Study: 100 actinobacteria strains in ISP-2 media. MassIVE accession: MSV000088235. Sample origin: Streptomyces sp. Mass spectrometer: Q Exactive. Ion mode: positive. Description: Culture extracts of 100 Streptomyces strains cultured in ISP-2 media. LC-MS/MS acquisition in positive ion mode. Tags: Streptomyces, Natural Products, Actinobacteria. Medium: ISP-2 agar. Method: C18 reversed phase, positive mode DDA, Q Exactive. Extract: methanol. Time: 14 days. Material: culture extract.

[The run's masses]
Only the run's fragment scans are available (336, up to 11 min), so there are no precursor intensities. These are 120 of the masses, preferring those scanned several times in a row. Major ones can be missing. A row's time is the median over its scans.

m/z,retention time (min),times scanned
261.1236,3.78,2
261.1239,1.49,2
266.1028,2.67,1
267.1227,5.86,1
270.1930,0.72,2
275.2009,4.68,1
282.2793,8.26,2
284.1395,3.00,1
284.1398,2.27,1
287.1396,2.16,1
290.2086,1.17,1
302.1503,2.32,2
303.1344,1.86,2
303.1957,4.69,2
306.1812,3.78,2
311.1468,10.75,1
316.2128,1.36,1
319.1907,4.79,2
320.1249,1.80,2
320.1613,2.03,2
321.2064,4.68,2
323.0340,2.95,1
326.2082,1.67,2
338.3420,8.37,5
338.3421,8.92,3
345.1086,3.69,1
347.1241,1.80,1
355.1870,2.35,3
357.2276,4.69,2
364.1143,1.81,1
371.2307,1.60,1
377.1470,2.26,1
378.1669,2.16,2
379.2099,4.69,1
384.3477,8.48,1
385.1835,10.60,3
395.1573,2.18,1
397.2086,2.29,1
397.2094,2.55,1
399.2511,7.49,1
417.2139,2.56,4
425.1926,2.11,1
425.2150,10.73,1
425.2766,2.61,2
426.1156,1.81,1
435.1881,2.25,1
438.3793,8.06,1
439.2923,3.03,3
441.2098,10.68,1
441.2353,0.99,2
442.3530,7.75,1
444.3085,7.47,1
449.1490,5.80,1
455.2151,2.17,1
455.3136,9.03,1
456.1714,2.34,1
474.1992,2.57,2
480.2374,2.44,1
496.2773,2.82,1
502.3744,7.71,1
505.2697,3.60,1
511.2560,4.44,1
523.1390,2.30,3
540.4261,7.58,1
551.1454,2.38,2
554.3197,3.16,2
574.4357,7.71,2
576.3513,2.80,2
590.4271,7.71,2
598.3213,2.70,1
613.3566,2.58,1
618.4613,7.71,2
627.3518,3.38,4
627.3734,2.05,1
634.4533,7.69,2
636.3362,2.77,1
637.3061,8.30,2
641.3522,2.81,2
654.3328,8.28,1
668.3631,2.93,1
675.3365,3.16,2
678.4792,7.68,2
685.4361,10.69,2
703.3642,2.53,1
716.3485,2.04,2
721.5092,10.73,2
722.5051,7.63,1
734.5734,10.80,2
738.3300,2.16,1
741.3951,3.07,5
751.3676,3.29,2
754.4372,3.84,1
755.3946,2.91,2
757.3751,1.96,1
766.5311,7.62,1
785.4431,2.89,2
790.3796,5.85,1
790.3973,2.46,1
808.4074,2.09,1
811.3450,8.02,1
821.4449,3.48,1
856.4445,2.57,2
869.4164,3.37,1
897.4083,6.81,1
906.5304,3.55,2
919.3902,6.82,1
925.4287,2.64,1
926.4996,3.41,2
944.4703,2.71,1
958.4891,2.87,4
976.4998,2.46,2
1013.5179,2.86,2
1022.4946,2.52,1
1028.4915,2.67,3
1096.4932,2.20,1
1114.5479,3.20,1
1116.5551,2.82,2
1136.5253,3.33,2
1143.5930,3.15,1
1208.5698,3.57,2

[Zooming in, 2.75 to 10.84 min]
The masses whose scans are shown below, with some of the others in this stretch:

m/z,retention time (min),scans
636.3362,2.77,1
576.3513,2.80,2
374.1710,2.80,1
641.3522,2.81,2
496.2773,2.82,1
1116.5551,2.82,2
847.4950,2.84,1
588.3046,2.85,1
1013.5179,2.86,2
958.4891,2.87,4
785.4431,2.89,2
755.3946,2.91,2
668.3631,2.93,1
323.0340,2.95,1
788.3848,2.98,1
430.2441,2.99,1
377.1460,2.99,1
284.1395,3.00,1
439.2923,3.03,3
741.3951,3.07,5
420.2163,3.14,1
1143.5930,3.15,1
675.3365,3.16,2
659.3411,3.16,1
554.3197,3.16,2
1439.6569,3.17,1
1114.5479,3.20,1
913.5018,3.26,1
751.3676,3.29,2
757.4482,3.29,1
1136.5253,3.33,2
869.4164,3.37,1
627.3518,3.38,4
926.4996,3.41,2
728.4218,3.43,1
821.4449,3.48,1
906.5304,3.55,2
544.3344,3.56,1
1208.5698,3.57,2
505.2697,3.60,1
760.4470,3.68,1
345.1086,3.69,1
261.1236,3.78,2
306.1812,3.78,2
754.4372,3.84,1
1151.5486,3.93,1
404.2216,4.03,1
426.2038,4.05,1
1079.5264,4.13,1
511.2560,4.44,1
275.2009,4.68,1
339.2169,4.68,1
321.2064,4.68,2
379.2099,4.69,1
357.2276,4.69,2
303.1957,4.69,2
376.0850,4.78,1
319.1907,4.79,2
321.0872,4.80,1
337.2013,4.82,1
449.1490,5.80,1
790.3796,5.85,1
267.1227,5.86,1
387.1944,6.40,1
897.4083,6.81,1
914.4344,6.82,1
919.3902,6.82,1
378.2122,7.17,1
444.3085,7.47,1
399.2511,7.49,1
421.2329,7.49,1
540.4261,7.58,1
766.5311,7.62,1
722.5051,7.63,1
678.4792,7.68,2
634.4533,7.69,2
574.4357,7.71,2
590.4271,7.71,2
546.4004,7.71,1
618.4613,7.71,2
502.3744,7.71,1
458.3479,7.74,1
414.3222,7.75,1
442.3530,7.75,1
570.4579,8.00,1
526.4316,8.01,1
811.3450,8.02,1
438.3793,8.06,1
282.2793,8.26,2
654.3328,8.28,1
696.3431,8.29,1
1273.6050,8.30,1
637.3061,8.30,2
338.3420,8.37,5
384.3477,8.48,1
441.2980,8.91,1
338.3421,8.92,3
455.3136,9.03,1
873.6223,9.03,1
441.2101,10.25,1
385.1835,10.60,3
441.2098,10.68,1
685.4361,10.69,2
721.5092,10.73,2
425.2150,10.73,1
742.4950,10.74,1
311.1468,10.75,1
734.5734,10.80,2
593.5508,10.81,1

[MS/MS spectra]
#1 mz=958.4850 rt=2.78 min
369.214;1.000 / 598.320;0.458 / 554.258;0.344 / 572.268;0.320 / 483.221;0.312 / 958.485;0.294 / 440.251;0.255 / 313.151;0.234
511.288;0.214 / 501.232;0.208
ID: Formula: undetermined. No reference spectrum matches.

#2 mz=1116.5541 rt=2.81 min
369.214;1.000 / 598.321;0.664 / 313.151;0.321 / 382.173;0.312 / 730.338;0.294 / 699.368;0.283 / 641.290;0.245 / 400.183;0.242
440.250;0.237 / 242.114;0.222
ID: Formula: undetermined. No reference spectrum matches.

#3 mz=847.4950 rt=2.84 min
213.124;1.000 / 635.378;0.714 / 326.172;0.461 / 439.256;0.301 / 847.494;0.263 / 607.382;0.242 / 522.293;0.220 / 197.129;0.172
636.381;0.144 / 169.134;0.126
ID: By mass alone: 169.134 C9H17N2O+. Formula: undetermined. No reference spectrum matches.

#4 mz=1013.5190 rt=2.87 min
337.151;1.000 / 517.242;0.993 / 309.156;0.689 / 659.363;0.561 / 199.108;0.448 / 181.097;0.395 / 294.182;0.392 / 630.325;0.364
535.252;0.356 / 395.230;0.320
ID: Formula: undetermined. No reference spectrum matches.

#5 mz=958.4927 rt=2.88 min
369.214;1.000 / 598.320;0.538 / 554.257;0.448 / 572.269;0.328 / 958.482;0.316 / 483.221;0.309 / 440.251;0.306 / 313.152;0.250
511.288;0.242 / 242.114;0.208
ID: Formula: undetermined. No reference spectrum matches.

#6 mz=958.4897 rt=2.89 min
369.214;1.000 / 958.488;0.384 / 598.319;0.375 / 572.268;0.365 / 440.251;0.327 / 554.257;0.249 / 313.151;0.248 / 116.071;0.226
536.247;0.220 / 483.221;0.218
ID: By mass alone: 116.071 C5H10NO2+. Formula: undetermined. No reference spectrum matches.

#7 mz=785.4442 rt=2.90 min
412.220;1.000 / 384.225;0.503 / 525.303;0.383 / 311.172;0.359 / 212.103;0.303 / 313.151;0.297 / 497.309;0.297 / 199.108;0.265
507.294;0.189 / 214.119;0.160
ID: Formula: undetermined. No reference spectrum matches.

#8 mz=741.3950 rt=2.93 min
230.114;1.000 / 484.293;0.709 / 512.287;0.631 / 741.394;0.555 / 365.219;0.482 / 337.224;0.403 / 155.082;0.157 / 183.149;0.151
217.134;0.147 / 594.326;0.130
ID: Ion C36H53N8O9+, likely [M+H]+ of C36H52N8O9; structure open. Estimated probability 0.85.
Annotated peaks: 155.082: C7H11N2O2+; 183.149: C10H19N2O+; 217.134: C13H17N2O+; 741.394: precursor
Ranked candidates for C36H52N8O9 [M+H]+: CCC(C)C(NC(=O)C1CCCN1C(=O)CNC(=O)C1CCCN1C(=O)C(N)Cc1ccccc1)C(=O)N1CCCC1C(=O)NC(CC(N)=O)C(=O)O (0.47); something else (0.53)

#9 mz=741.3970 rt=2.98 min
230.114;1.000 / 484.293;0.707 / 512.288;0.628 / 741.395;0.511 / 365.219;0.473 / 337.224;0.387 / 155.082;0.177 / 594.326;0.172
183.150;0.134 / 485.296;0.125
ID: Ion C36H53N8O9+, likely [M+H]+ of C36H52N8O9; structure open. Estimated probability 0.84.
Annotated peaks: 155.082: C7H11N2O2+; 183.150: C10H19N2O+; 741.395: precursor
Ranked candidates for C36H52N8O9 [M+H]+: CCC(C)C(NC(=O)C1CCCN1C(=O)CNC(=O)C1CCCN1C(=O)C(N)Cc1ccccc1)C(=O)N1CCCC1C(=O)NC(CC(N)=O)C(=O)O (0.47); something else (0.53)

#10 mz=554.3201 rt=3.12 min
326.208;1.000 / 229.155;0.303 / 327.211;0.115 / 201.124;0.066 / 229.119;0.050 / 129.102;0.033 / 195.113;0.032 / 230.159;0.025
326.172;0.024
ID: Ion C26H44N5O8+, likely [M+H]+ of C26H43N5O8; structure open. Estimated probability 0.92.
Annotated peaks: 201.124: C9H17N2O3+; 229.119: C10H17N2O4+; 229.155: C11H21N2O3+; 326.208: C16H28N3O4+
Ranked candidates for C26H43N5O8 [M+H]+: CCC(C)C(NC(=O)C1CCCN1C(=O)C1CCCN1C(=O)C(NC(=O)C(N)CC(=O)O)C(C)CC)C(=O)O (in silico) (0.08); CCC(C)C(NC(=O)C(N)CC(=O)O)C(=O)N1CCCC1C(=O)N1CCCC1C(=O)NC(CC(C)C)C(=O)O (in silico) (0.03); something else (0.89)

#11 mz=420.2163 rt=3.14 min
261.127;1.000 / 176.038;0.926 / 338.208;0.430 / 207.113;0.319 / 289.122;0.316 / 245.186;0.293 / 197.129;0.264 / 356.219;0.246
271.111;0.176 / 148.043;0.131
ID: Ion C18H34N3O6S+, likely [M+H]+ of C18H33N3O6S; structure open. Estimated probability 0.98. Likely class: Polypeptides.
Annotated peaks: 148.043: C5H10NO2S+; 176.038: C6H10NO3S+; 197.129: C10H17N2O2+; 207.113: C11H15N2O2+; 245.186: C12H25N2O3+; 261.127: C11H21N2O3S+; 271.111: C12H19N2O3S+; 289.122: C12H21N2O4S+; 338.208: C17H28N3O4+; 356.219: C17H30N3O5+ (CH4OS lost)
Ranked candidates for C18H33N3O6S [M+H]+: CC(C)CC(NC(=O)C(CC(C)C)NC(=O)C(CCS(C)=O)NC=O)C(=O)O (in silico) (0.19); CCC(C)C(NC(=O)C(CC(C)C)NC(=O)C(CCS(C)=O)NC=O)C(=O)O (in silico) (0.03); something else (0.78)

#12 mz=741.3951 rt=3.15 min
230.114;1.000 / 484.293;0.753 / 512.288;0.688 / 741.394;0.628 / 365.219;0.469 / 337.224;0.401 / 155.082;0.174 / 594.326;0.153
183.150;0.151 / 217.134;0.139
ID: Tentatively CCC(C)C(NC(=O)C1CCCN1C(=O)CNC(=O)C1CCCN1C(=O)C(N)Cc1ccccc1)C(=O)N1CCCC1C(=O)NC(CC(N)=O)C(=O)O or a related isomer (C36H52N8O9, [M+H]+). Estimated probability 0.55.
Annotated peaks: 155.082: C7H11N2O2+; 183.150: C10H19N2O+; 217.134: C13H17N2O+; 741.394: precursor

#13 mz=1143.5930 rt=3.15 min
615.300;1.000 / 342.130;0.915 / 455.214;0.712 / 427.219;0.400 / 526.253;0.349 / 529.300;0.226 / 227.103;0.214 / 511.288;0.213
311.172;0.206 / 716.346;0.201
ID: Formula: undetermined. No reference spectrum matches.

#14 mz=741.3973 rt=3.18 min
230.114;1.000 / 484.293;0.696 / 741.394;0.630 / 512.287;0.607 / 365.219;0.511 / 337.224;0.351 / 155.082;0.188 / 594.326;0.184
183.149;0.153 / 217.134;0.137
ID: Tentatively CCC(C)C(NC(=O)C1CCCN1C(=O)CNC(=O)C1CCCN1C(=O)C(N)Cc1ccccc1)C(=O)N1CCCC1C(=O)NC(CC(N)=O)C(=O)O or a related isomer (C36H52N8O9, [M+H]+). Estimated probability 0.55.
Annotated peaks: 155.082: C7H11N2O2+; 183.149: C10H19N2O+; 217.134: C13H17N2O+; 741.394: precursor

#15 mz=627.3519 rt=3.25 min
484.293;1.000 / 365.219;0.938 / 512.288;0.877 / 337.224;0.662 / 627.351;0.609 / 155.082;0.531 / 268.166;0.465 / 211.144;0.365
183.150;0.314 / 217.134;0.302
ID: Ion C32H47N6O7+, likely [M+H]+ of C32H46N6O7; structure open. Estimated probability 0.85. Likely class: Polypeptides.
Annotated peaks: 155.082: C7H11N2O2+; 183.150: C10H19N2O+; 211.144: C11H19N2O2+; 217.134: C13H17N2O+; 268.166: C13H22N3O3+; 365.219: C18H29N4O4+; 484.293: C26H38N5O4+; 512.288: C27H38N5O5+; 627.351: precursor
Ranked candidates for C32H46N6O7 [M+H]+: CCC(C)C(NC(=O)C1CCCN1C(=O)CNC(=O)C1CCCN1C(=O)C(N)Cc1ccccc1)C(=O)N1CCCC1C(=O)O (in silico) (0.07); CC(C)CC(NC(=O)C1CCCN1C(=O)CNC(=O)C1CCCN1C(=O)C(N)Cc1ccccc1)C(=O)N1CCCC1C(=O)O (in silico) (0.05); something else (0.88)

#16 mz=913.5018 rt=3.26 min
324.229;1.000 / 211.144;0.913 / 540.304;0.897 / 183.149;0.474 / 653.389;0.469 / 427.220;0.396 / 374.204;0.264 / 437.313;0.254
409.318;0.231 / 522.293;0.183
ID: Formula: undetermined. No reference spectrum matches.

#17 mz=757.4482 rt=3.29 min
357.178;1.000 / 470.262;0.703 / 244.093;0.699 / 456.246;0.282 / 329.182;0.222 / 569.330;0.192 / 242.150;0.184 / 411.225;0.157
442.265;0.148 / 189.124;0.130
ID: Formula: undetermined. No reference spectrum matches.

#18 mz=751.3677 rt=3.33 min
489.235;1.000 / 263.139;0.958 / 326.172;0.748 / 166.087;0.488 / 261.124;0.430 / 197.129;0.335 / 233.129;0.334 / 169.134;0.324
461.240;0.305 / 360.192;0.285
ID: Likely CC(C)C(NC(=O)C1CCCN1C(=O)C(N)Cc1ccc(O)cc1)C(=O)NC(CCC(=O)O)C(=O)N1CCCC1C(=O)NC(Cc1ccccc1)C(=O)O or a close isomer (C38H50N6O10, [M+H]+). Estimated probability 0.79. Likely class: Carboxylic acids and derivatives.
Annotated peaks: 166.087: C9H12NO2+; 169.134: C9H17N2O+; 197.129: C10H17N2O2+; 233.129: C13H17N2O2+; 261.124: C14H17N2O3+; 263.139: C14H19N2O3+; 326.172: C15H24N3O5+; 360.192: C19H26N3O4+; 489.235: C24H33N4O7+

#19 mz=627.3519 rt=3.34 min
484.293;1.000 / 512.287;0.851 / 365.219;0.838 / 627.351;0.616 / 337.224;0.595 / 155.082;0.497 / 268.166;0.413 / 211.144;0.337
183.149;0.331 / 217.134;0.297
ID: Ion C32H47N6O7+, likely [M+H]+ of C32H46N6O7; structure open. Estimated probability 0.85.
Annotated peaks: 155.082: C7H11N2O2+; 183.149: C10H19N2O+; 211.144: C11H19N2O2+; 217.134: C13H17N2O+; 268.166: C13H22N3O3+; 365.219: C18H29N4O4+; 484.293: C26H38N5O4+; 512.287: C27H38N5O5+; 627.351: precursor
Ranked candidates for C32H46N6O7 [M+H]+: CCC(C)C(NC(=O)C1CCCN1C(=O)CNC(=O)C1CCCN1C(=O)C(N)Cc1ccccc1)C(=O)N1CCCC1C(=O)O (in silico) (0.07); CC(C)CC(NC(=O)C1CCCN1C(=O)CNC(=O)C1CCCN1C(=O)C(N)Cc1ccccc1)C(=O)N1CCCC1C(=O)O (in silico) (0.05); something else (0.88)

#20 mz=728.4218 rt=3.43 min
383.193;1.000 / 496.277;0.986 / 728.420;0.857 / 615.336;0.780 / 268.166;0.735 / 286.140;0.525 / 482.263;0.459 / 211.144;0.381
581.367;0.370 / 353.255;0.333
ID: Formula: undetermined. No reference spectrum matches.

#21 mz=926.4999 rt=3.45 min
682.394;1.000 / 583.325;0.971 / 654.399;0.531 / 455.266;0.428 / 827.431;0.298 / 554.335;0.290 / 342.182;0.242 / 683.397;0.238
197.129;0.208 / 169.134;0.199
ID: Tentatively CCC(C)C(NC(=O)C(Cc1ccccc1)NC(=O)C1CCCN1C(=O)C1CCCN1C(=O)C(N)C(C)C)C(=O)NC(CCC(N)=O)C(=O)N1CCCC1C(=O)NC(CCC(=O)O)C(=O)O or a related isomer (C45H67N9O12, [M+H]+). Estimated probability 0.51.
Annotated peaks: 169.134: C9H17N2O+; 197.129: C10H17N2O2+; 342.182: C19H24N3O3+; 827.431: C40H59N8O11+ (C5H9NO lost)

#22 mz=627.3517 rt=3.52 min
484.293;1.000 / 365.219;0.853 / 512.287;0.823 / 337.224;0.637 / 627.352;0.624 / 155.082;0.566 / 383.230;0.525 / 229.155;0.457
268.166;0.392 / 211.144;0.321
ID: Ion C32H47N6O7+, likely [M+H]+ of C32H46N6O7; structure open. Estimated probability 0.85.
Annotated peaks: 155.082: C7H11N2O2+; 211.144: C11H19N2O2+; 229.155: C11H21N2O3+; 268.166: C13H22N3O3+; 365.219: C18H29N4O4+; 383.230: C18H31N4O5+; 484.293: C26H38N5O4+; 512.287: C27H38N5O5+; 627.352: precursor
Ranked candidates for C32H46N6O7 [M+H]+: CCC(C)C(NC(=O)C1CCCN1C(=O)CNC(=O)C1CCCN1C(=O)C(N)Cc1ccccc1)C(=O)N1CCCC1C(=O)O (in silico) (0.07); CC(C)CC(NC(=O)C1CCCN1C(=O)CNC(=O)C1CCCN1C(=O)C(N)Cc1ccccc1)C(=O)N1CCCC1C(=O)O (in silico) (0.05); something else (0.88)

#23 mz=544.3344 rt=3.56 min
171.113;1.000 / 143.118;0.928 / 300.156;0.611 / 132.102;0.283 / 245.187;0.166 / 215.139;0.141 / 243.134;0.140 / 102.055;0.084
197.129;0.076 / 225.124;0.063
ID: Ion C25H46N5O8+, likely [M+H]+ of C25H45N5O8; structure open. Estimated probability 0.98.
Annotated peaks: 102.055: C4H8NO2+; 132.102: C6H14NO2+; 143.118: C7H15N2O+; 171.113: C8H15N2O2+; 197.129: C10H17N2O2+; 215.139: C10H19N2O3+; 225.124: C11H17N2O3+; 243.134: C11H19N2O4+; 245.187: C12H25N2O3+; 300.156: C13H22N3O5+

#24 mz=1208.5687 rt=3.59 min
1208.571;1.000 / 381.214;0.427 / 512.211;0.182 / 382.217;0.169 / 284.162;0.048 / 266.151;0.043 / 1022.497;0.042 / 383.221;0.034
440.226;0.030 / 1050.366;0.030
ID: Tentative composition C54H86N11O16S2+. This ion alone may not settle the call. Estimated probability 0.71.

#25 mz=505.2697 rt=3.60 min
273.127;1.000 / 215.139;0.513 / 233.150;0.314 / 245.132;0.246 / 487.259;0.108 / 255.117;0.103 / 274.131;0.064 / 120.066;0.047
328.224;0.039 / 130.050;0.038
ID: Precursor loses H2O to 487.259. Ranked ion formulas (unconfirmed): C30H37N2O5+, score 0.88. The first would be C30H36N2O5 as [M+H]+. If C30H37N2O5+: fragment formulas: 487.259 C30H35N2O4+, 273.127 C20H17O+, 255.117 C20H15+, 245.132 C19H17+, 233.150 C10H21N2O4+, 215.139 C10H19N2O3+, 120.066 C4H10NO3+. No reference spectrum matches.

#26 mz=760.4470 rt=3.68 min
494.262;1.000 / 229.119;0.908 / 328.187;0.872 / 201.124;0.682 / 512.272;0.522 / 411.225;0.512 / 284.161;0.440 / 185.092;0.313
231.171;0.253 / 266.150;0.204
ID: Formula: undetermined. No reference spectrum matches.

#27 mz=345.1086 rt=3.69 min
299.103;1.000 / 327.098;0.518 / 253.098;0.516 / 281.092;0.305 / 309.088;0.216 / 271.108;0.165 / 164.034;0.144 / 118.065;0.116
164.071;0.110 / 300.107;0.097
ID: Ion C17H17N2O6+, likely [M+H]+ of C17H16N2O6; structure open. Estimated probability 0.84.
Annotated peaks: 118.065: C8H8N+; 164.034: C8H6NO3+; 164.071: C9H10NO2+; 253.098: C15H13N2O2+ (C2H4O4 lost); 271.108: C15H15N2O3+ (C2H2O3 lost); 281.092: C16H13N2O3+ (CH2O2 + H2O lost); 299.103: C16H15N2O4+ (CH2O2 lost); 309.088: C17H13N2O4+ (2 H2O lost); 327.098: C17H15N2O5+ (H2O lost)

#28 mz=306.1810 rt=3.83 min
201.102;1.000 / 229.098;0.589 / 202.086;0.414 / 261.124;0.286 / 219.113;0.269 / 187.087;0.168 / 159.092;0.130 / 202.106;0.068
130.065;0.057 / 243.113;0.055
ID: Precursor loses C2H7N to 261.124. Ranked ion formulas (unconfirmed): C16H24N3O3+, score 0.58. If C16H24N3O3+: fragment formulas: 261.124 C14H17N2O3+, 243.113 C14H15N2O2+, 229.098 C13H13N2O2+, 219.113 C12H15N2O2+, 202.086 C12H12NO2+, 201.102 C12H13N2O+, 187.087 C11H11N2O+, 159.092 C10H11N2+, 130.065 C9H8N+. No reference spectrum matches.

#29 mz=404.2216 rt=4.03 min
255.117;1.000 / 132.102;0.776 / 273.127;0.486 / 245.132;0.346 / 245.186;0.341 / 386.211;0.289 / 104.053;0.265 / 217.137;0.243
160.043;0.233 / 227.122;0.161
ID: Tentatively CSCCC(NC=O)C(=O)NC(CC(C)C)C(=O)NC(CC(C)C)C(=O)O or a related isomer (C18H33N3O5S, [M+H]+). Estimated probability 0.51. Likely class: Polypeptides.
Annotated peaks: 104.053: C4H10NS+; 132.102: C6H14NO2+; 160.043: C6H10NO2S+; 217.137: C10H21N2OS+; 227.122: C11H19N2OS+; 245.132: C11H21N2O2S+; 245.186: C12H25N2O3+; 255.117: C12H19N2O2S+; 273.127: C12H21N2O3S+; 386.211: C18H32N3O4S+ (H2O lost)

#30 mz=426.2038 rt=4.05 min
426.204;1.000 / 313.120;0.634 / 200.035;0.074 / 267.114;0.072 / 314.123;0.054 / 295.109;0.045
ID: Appears at about the same time as scan 29, and together they fit one molecule, C18H33N3O5S, as [M+H]+ there and [M+Na]+ here. The ion is then C18H33N3NaO5S+.
Annotated peaks: 200.035: C6H11NNaO3S+; 267.114: C11H20N2NaO2S+; 295.109: C12H20N2NaO3S+; 313.120: C12H22N2NaO4S+; 426.204: precursor
Ranked candidates for C18H33N3O5S [M+Na]+: CSCCC(NC=O)C(=O)NC(CC(C)C)C(=O)NC(CC(C)C)C(=O)O (0.46); something else (0.54)

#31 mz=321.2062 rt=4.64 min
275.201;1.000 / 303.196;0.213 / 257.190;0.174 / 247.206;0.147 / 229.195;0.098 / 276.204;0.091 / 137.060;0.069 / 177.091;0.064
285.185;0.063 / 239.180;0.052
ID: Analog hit: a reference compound | CC(C(=O)O)=C1CCC2(C)CCC(O)C(C)C2C1=O | [M+H]+ | delta +54.0470 | +C4H6. 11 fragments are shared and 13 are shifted. That gives C19H28O4 ([M+H]+). The scaffold is a hypothesis.
Annotated peaks: 229.195: C17H25+ (C2H4O4 lost); 239.180: C18H23+; 247.206: C17H27O+ (C2H2O3 lost); 257.190: C18H25O+ (CH2O2 + H2O lost); 275.201: C18H27O2+ (CH2O2 lost); 285.185: C19H25O2+ (2 H2O lost); 303.196: C19H27O3+ (H2O lost)

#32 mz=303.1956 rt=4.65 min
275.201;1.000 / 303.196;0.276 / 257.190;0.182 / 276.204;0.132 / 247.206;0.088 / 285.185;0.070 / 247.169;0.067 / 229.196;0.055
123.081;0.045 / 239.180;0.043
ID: Appears at about the same time as scan 31, and the two masses fit one molecule, C19H28O4, as [M+H]+ there and [M+H-H2O]+ here. The ion is then C19H27O3+.
Annotated peaks: 123.081: C8H11O+; 229.196: C17H25+ (C2H2O3 lost); 239.180: C18H23+ (CH2O2 + H2O lost); 247.169: C16H23O2+ (C3H4O lost); 247.206: C17H27O+ (C2O2 lost); 257.190: C18H25O+ (CH2O2 lost); 275.201: C18H27O2+ (CO lost); 285.185: C19H25O2+ (H2O lost); 303.196: precursor

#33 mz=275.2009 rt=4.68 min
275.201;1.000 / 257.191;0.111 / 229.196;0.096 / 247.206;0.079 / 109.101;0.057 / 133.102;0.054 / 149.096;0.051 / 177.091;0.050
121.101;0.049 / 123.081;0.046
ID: Composition C18H27O2+; not identified further. Estimated probability 1.00.
Annotated peaks: 109.101: C8H13+; 121.101: C9H13+; 123.081: C8H11O+; 133.102: C10H13+; 149.096: C10H13O+; 177.091: C11H13O2+ (C7H14 lost); 229.196: C17H25+ (CH2O2 lost); 247.206: C17H27O+ (CO lost); 257.191: C18H25O+ (H2O lost); 275.201: precursor

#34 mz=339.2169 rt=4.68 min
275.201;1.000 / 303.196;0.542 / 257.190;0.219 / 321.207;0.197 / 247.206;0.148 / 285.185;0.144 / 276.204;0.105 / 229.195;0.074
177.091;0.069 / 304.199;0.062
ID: Composition C19H31O5+; not identified further. Estimated probability 1.00.
Annotated peaks: 177.091: C11H13O2+; 229.195: C17H25+; 247.206: C17H27O+ (C2H4O4 lost); 257.190: C18H25O+; 275.201: C18H27O2+ (CH2O2 + H2O lost); 285.185: C19H25O2+ (3 H2O lost); 303.196: C19H27O3+ (2 H2O lost); 321.207: C19H29O4+ (H2O lost)

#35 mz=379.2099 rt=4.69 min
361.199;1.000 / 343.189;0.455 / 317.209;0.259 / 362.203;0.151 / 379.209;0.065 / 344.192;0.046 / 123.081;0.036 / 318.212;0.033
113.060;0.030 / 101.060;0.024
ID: Ion C19H32NaO6+, likely [M+Na]+ of C19H32O6; structure open. This ion alone may not settle the call. Estimated probability 0.90.
Annotated peaks: 317.209: C18H30NaO3+ (CH2O3 lost); 361.199: C19H30NaO5+ (H2O lost); 379.209: precursor

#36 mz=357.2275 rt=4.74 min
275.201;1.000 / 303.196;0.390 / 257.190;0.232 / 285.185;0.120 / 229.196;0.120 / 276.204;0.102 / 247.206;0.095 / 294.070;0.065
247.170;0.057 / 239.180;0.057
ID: Elutes with scan 35, and the two masses fit one molecule, C19H32O6, as [M+Na]+ there and [M+H]+ here. That would make the ion C19H33O6+.
Annotated peaks: 229.196: C17H25+; 239.180: C18H23+; 247.170: C16H23O2+; 247.206: C17H27O+; 257.190: C18H25O+; 275.201: C18H27O2+; 285.185: C19H25O2+; 303.196: C19H27O3+ (3 H2O lost)

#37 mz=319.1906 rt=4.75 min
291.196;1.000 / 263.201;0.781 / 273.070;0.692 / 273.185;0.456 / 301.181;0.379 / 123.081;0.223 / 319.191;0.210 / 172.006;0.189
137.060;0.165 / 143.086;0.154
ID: Composition C19H27O4+; not identified further. Estimated probability 1.00.
Annotated peaks: 123.081: C8H11O+; 137.060: C8H9O2+; 143.086: C11H11+; 263.201: C17H27O2+ (C2O2 lost); 273.185: C18H25O2+ (CH2O2 lost); 291.196: C18H27O3+ (CO lost); 301.181: C19H25O3+ (H2O lost); 319.191: precursor

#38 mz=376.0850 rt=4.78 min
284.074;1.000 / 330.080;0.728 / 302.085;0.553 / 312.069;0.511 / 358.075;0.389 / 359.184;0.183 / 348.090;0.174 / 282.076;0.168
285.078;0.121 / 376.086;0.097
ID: Tentative composition C18H18NO6S+. Estimated probability 0.84.
Annotated peaks: 282.076: C16H12NO4+ (C2H6O2S lost); 284.074: C16H14NO2S+ (C2H4O4 lost); 302.085: C16H16NO3S+ (C2H2O3 lost); 312.069: C17H14NO3S+ (CH2O2 + H2O lost); 330.080: C17H16NO4S+ (CH2O2 lost); 348.090: C17H18NO5S+ (CO lost); 358.075: C18H16NO5S+ (H2O lost); 376.086: precursor

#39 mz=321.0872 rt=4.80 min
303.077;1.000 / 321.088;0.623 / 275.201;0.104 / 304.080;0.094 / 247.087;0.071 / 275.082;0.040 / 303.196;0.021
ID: Ion C18H13N2O4+, likely [M+H]+ of C18H12N2O4; structure open. Estimated probability 0.96.
Annotated peaks: 247.087: C16H11N2O+ (C2H2O3 lost); 275.082: C17H11N2O2+ (CH2O2 lost); 303.077: C18H11N2O3+ (H2O lost); 321.088: precursor

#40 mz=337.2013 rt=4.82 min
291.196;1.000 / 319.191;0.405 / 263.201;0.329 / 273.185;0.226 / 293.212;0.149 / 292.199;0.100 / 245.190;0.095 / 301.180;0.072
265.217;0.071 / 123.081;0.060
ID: Level 3: related to the [M+H]+ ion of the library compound, CC(C(=O)O)=C1CCC2(C)CCC(O)C(C)C2C1=O, with +C4H6O (+70.0419 Da). 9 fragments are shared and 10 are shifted. So [M+H]+ of C19H28O5. The link is tentative.
Annotated peaks: 123.081: C8H11O+; 245.190: C17H25O+ (C2H4O4 lost); 263.201: C17H27O2+ (C2H2O3 lost); 273.185: C18H25O2+ (CH2O2 + H2O lost); 291.196: C18H27O3+ (CH2O2 lost); 301.180: C19H25O3+ (2 H2O lost); 319.191: C19H27O4+ (H2O lost)

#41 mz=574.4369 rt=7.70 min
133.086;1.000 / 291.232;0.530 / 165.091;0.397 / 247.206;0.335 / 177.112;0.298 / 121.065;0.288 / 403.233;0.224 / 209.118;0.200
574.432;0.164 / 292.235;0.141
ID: By mass alone: 133.086 C6H13O3+, 121.065 C8H9O+. Formula: undetermined. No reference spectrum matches.

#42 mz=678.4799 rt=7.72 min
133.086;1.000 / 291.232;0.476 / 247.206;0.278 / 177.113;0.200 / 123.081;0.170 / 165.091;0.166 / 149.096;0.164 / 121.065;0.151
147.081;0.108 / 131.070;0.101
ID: Tentatively CCCCCCCCCc1ccc(OCCOCCOCCOCCOCCOCCOCCOCCOCCOCCO)cc1 or a related isomer (C35H64O11, [M+NH4]+). Estimated probability 0.52.
Annotated peaks: 121.065: C8H9O+; 123.081: C8H11O+; 131.070: C6H11O3+; 133.086: C6H13O3+; 147.081: C10H11O+; 149.096: C10H13O+; 165.091: C10H13O2+; 177.113: C8H17O4+; 247.206: C17H27O+; 291.232: C19H31O2+
Ranked candidates for C35H64O11 [M+NH4]+: CCCCCCCCCc1ccc(OCCOCCOCCOCCOCCOCCOCCOCCOCCOCCO)cc1 (0.20); CCCCCC(C)(CC)c1ccc(OCCOCCOCCOCCOCCOCCOCCOCCOCCOCCO)cc1 (0.03); something else (0.77)

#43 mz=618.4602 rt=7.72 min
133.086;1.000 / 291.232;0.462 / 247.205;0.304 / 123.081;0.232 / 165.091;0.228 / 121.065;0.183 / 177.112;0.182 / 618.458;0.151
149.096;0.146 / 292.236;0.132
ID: By mass alone: 149.096 C10H13O+, 133.086 C6H13O3+, 123.081 C8H11O+, 121.065 C8H9O+. Ranked ion formulas (unconfirmed): C33H64NO9+, score 0.11. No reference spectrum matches.

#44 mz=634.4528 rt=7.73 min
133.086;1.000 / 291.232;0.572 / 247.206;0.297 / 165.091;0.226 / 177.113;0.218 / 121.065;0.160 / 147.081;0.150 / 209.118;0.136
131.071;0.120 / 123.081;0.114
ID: Tentatively Nonoxynol-9, CCCCCCCCCc1ccc(OCCOCCOCCOCCOCCOCCOCCOCCOCCO)cc1 (C33H60O10, [M+NH4]+). Estimated probability 0.64. Likely class: Phenol ethers.
Annotated peaks: 121.065: C8H9O+; 123.081: C8H11O+; 131.071: C6H11O3+; 133.086: C6H13O3+; 147.081: C10H11O+; 165.091: C10H13O2+; 177.113: C8H17O4+; 209.118: C12H17O3+; 247.206: C17H27O+; 291.232: C19H31O2+
Ranked candidates for C33H60O10 [M+NH4]+: Nonoxynol-9, CCCCCCCCCc1ccc(OCCOCCOCCOCCOCCOCCOCCOCCOCCO)cc1 (0.64); CCC(C)CC(C)(CC)c1ccc(OCCOCCOCCOCCOCCOCCOCCOCCOCCO)cc1 (0.06); CCC(C)CCC(CC)c1ccc(OCCOCCOCCOCCOCCOCCOCCOCCOCCO)cc1 (0.05); CCCCCCC(C)(C)c1ccc(OCCOCCOCCOCCOCCOCCOCCOCCOCCO)cc1 (0.04); something else (0.21)

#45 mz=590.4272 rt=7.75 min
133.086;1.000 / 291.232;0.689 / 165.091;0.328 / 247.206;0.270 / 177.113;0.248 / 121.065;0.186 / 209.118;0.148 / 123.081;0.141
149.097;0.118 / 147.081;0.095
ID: Tentatively CCCCCCCCCc1ccc(OCCOCCOCCOCCOCCOCCOCCOCCO)cc1 or a related isomer (C31H56O9, [M+NH4]+). Estimated probability 0.52.
Annotated peaks: 121.065: C8H9O+; 123.081: C8H11O+; 147.081: C10H11O+; 149.097: C10H13O+; 165.091: C10H13O2+; 209.118: C12H17O3+; 247.206: C17H27O+; 291.232: C19H31O2+
Ranked candidates for C31H56O9 [M+NH4]+: CCCCCCCCCc1ccc(OCCOCCOCCOCCOCCOCCOCCOCCO)cc1 (0.32); CCCCCCC(C)(C)c1ccc(OCCOCCOCCOCCOCCOCCOCCOCCO)cc1 (0.06); CCC(C)CCC(CC)c1ccc(OCCOCCOCCOCCOCCOCCOCCOCCO)cc1 (0.04); CCCCC(CCCC)c1ccc(OCCOCCOCCOCCOCCOCCOCCOCCO)cc1 (0.04); CCCCCC(C)(CC)c1ccc(OCCOCCOCCOCCOCCOCCOCCOCCO)cc1 (0.03); something else (0.51)

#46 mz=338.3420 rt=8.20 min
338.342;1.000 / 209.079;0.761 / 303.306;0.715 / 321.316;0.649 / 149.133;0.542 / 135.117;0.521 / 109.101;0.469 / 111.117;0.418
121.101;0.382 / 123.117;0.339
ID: Composition C22H44NO+; not identified further. Estimated probability 1.00.
Annotated peaks: 109.101: C8H13+; 111.117: C8H15+; 121.101: C9H13+; 123.117: C9H15+; 135.117: C10H15+; 149.133: C11H17+; 303.306: C22H39+ (H2O + NH3 lost); 321.316: C22H41O+ (NH3 lost); 338.342: precursor

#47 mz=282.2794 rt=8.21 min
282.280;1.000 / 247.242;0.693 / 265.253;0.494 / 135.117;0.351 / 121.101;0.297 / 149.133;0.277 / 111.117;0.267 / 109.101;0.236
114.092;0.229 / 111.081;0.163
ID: Tentatively the lipid FA 18:1 amide (C18H35NO, [M+H]+). Estimated probability 0.52.
Annotated peaks: 109.101: C8H13+; 111.081: C7H11O+; 111.117: C8H15+; 114.092: C6H12NO+; 121.101: C9H13+; 135.117: C10H15+; 149.133: C11H17+; 247.242: C18H31+ (H2O + NH3 lost); 265.253: C18H33O+ (NH3 lost); 282.280: precursor

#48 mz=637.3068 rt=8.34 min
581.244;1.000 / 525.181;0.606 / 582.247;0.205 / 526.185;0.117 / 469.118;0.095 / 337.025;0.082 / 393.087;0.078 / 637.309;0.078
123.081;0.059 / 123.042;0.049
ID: Precursor loses C4H8 to 581.244. By mass alone: 123.081 C8H11O+. Ranked ion formulas (unconfirmed): C27H50NaO15+, score 0.11. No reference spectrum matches.

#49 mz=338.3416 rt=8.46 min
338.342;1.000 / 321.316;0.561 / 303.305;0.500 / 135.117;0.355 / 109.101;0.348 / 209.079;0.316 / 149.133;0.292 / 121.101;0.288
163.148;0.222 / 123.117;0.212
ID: Composition C22H44NO+; not identified further. Estimated probability 0.99.
Annotated peaks: 109.101: C8H13+; 121.101: C9H13+; 123.117: C9H15+; 135.117: C10H15+; 149.133: C11H17+; 163.148: C12H19+; 303.305: C22H39+ (H2O + NH3 lost); 321.316: C22H41O+ (NH3 lost); 338.342: precursor

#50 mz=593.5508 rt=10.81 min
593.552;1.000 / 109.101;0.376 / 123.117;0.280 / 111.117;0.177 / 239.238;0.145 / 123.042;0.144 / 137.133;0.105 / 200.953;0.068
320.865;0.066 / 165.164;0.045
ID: Composition C38H73O4+; not identified further. Estimated probability 0.99.
Annotated peaks: 109.101: C8H13+; 111.117: C8H15+; 123.117: C9H15+; 137.133: C10H17+; 165.164: C12H21+; 239.238: C16H31O+; 593.552: precursor

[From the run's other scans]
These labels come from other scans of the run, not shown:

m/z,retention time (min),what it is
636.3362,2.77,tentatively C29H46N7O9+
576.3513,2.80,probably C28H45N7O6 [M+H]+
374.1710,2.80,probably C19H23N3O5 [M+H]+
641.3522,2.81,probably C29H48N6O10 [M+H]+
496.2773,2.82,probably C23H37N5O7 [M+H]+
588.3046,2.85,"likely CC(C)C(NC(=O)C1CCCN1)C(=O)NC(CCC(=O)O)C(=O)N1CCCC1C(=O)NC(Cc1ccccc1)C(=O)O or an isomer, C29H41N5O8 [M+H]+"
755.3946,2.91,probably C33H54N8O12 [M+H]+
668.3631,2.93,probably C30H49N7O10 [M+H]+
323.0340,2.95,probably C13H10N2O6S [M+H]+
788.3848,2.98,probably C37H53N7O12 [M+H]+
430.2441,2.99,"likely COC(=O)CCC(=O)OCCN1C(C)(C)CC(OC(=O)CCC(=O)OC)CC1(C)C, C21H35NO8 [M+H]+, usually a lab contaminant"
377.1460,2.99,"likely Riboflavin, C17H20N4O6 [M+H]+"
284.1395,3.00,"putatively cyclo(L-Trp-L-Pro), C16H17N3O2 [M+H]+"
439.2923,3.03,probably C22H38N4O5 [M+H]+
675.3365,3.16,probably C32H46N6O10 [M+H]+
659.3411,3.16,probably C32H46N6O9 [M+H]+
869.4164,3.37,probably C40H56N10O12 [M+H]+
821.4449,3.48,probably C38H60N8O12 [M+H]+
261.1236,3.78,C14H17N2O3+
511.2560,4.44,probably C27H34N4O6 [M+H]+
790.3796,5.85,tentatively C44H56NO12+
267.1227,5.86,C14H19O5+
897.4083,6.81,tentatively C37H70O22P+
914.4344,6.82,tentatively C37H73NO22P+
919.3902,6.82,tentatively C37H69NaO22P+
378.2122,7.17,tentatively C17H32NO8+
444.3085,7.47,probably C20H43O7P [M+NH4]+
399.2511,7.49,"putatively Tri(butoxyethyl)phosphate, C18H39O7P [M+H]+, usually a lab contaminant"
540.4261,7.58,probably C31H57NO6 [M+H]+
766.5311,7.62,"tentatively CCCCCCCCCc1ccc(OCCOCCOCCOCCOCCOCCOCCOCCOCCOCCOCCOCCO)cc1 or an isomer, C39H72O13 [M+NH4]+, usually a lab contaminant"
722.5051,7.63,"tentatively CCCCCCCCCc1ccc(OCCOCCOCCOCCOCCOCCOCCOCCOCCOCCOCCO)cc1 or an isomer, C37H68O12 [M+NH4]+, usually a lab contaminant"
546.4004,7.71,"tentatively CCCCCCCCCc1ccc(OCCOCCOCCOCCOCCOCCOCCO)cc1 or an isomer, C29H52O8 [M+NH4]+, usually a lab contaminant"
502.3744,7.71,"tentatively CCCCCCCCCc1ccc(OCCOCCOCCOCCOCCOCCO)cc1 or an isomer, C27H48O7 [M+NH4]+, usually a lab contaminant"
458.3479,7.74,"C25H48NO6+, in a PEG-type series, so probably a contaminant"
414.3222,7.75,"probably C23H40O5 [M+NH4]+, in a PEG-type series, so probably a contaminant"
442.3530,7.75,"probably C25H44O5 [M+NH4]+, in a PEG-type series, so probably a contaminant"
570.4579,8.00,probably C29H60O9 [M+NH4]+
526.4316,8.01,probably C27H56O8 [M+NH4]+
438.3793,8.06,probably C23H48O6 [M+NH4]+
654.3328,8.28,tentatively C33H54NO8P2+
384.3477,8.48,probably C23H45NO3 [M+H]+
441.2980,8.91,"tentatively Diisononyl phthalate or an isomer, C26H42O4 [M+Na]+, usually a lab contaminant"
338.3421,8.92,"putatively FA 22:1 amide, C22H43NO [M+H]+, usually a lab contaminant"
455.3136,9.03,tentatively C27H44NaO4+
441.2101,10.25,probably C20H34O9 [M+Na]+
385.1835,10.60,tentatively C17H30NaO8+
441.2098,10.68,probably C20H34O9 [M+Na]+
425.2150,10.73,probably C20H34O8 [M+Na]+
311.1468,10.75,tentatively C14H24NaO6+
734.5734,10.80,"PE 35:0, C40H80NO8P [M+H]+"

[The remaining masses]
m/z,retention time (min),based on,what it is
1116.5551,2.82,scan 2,unknown
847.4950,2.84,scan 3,unknown
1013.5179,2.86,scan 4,unknown
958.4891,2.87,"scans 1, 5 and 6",unknown
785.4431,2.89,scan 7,unknown
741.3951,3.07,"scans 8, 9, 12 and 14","tentatively CCC(C)C(NC(=O)C1CCCN1C(=O)CNC(=O)C1CCCN1C(=O)C(N)Cc1ccccc1)C(=O)N1CCCC1C(=O)NC(CC(N)=O)C(=O)O or an isomer, C36H52N8O9 [M+H]+"
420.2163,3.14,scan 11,probably C18H33N3O6S [M+H]+
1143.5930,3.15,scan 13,unknown
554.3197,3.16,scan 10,probably C26H43N5O8 [M+H]+
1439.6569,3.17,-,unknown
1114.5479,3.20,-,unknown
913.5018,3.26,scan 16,unknown
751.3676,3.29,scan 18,"likely CC(C)C(NC(=O)C1CCCN1C(=O)C(N)Cc1ccc(O)cc1)C(=O)NC(CCC(=O)O)C(=O)N1CCCC1C(=O)NC(Cc1ccccc1)C(=O)O or an isomer, C38H50N6O10 [M+H]+"
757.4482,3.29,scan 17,unknown
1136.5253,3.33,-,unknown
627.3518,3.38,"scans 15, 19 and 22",probably C32H46N6O7 [M+H]+
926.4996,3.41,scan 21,"tentatively CCC(C)C(NC(=O)C(Cc1ccccc1)NC(=O)C1CCCN1C(=O)C1CCCN1C(=O)C(N)C(C)C)C(=O)NC(CCC(N)=O)C(=O)N1CCCC1C(=O)NC(CCC(=O)O)C(=O)O or an isomer, C45H67N9O12 [M+H]+"
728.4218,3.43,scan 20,unknown
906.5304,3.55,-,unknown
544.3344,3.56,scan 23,probably C25H45N5O8 [M+H]+
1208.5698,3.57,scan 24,tentatively C54H86N11O16S2+
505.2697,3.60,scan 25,unknown
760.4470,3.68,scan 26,unknown
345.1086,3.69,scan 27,probably C17H16N2O6 [M+H]+
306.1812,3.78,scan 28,unknown
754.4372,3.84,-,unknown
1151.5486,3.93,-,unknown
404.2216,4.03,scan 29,"tentatively CSCCC(NC=O)C(=O)NC(CC(C)C)C(=O)NC(CC(C)C)C(=O)O or an isomer, C18H33N3O5S [M+H]+"
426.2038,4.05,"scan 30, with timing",probably [M+Na]+ of the molecule that gives 404.2216 (C18H33N3O5S)
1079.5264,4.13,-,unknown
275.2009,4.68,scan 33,C18H27O2+
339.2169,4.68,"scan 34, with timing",probably [M+H-H2O]+ of the molecule that gives 357.2276 (C19H32O6)
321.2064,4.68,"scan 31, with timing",probably [M+H-2H2O]+ of the molecule that gives 357.2276 (C19H32O6)
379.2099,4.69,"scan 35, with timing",probably [M+Na]+ of the molecule that gives 357.2276 (C19H32O6)
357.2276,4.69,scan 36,probably C19H32O6 [M+H]+
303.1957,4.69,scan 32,C19H27O3+
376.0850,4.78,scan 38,tentatively C18H18NO6S+
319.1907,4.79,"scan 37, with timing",probably [M+H-H2O]+ of the molecule that gives 337.2013 (C19H28O5)
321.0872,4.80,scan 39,probably C18H12N2O4 [M+H]+
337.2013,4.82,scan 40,probably C19H28O5 [M+H]+
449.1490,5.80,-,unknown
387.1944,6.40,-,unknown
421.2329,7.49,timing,"probably [M+Na]+ of the molecule that gives 399.2511 (putatively Tri(butoxyethyl)phosphate), usually a lab contaminant"
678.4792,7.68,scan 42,"tentatively CCCCCCCCCc1ccc(OCCOCCOCCOCCOCCOCCOCCOCCOCCOCCO)cc1 or an isomer, C35H64O11 [M+NH4]+, usually a lab contaminant"
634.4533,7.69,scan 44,"tentatively Nonoxynol-9, C33H60O10 [M+NH4]+, usually a lab contaminant"
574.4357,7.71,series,"likely a PEG-type polymer or detergent, in a series 44.026 Da apart in neutral mass"
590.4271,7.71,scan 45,"tentatively CCCCCCCCCc1ccc(OCCOCCOCCOCCOCCOCCOCCOCCO)cc1 or an isomer, C31H56O9 [M+NH4]+, usually a lab contaminant"
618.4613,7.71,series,"likely a PEG-type polymer or detergent, in a series 44.026 Da apart in neutral mass"
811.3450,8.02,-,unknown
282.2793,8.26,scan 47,"tentatively FA 18:1 amide, C18H35NO [M+H]+, usually a lab contaminant"
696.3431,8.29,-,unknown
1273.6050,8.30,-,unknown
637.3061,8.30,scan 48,unknown
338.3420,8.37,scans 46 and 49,C22H44NO+
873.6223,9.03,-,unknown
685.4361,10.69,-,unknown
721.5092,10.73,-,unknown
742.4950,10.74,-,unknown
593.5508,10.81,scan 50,C38H73O4+

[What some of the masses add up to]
- At 4.03 min, 2 masses probably come from one molecule, tentatively CSCCC(NC=O)C(=O)NC(CC(C)C)C(=O)NC(CC(C)C)C(=O)O or an isomer (C18H33N3O5S): 404.2216 [M+H]+ and 426.2038 [M+Na]+.
- At 4.69 min, 4 masses probably come from one molecule, C19H32O6: 357.2276 [M+H]+, 379.2099 [M+Na]+, 339.2169 [M+H-H2O]+ and 321.2064 [M+H-2H2O]+.
- At 4.82 min, 2 masses probably come from one molecule, C19H28O5: 337.2013 [M+H]+ and 319.1907 [M+H-H2O]+.
- At 7.49 min, 2 masses probably come from one molecule, putatively Tri(butoxyethyl)phosphate (C18H39O7P), usually a lab contaminant: 399.2511 [M+H]+ and 421.2329 [M+Na]+.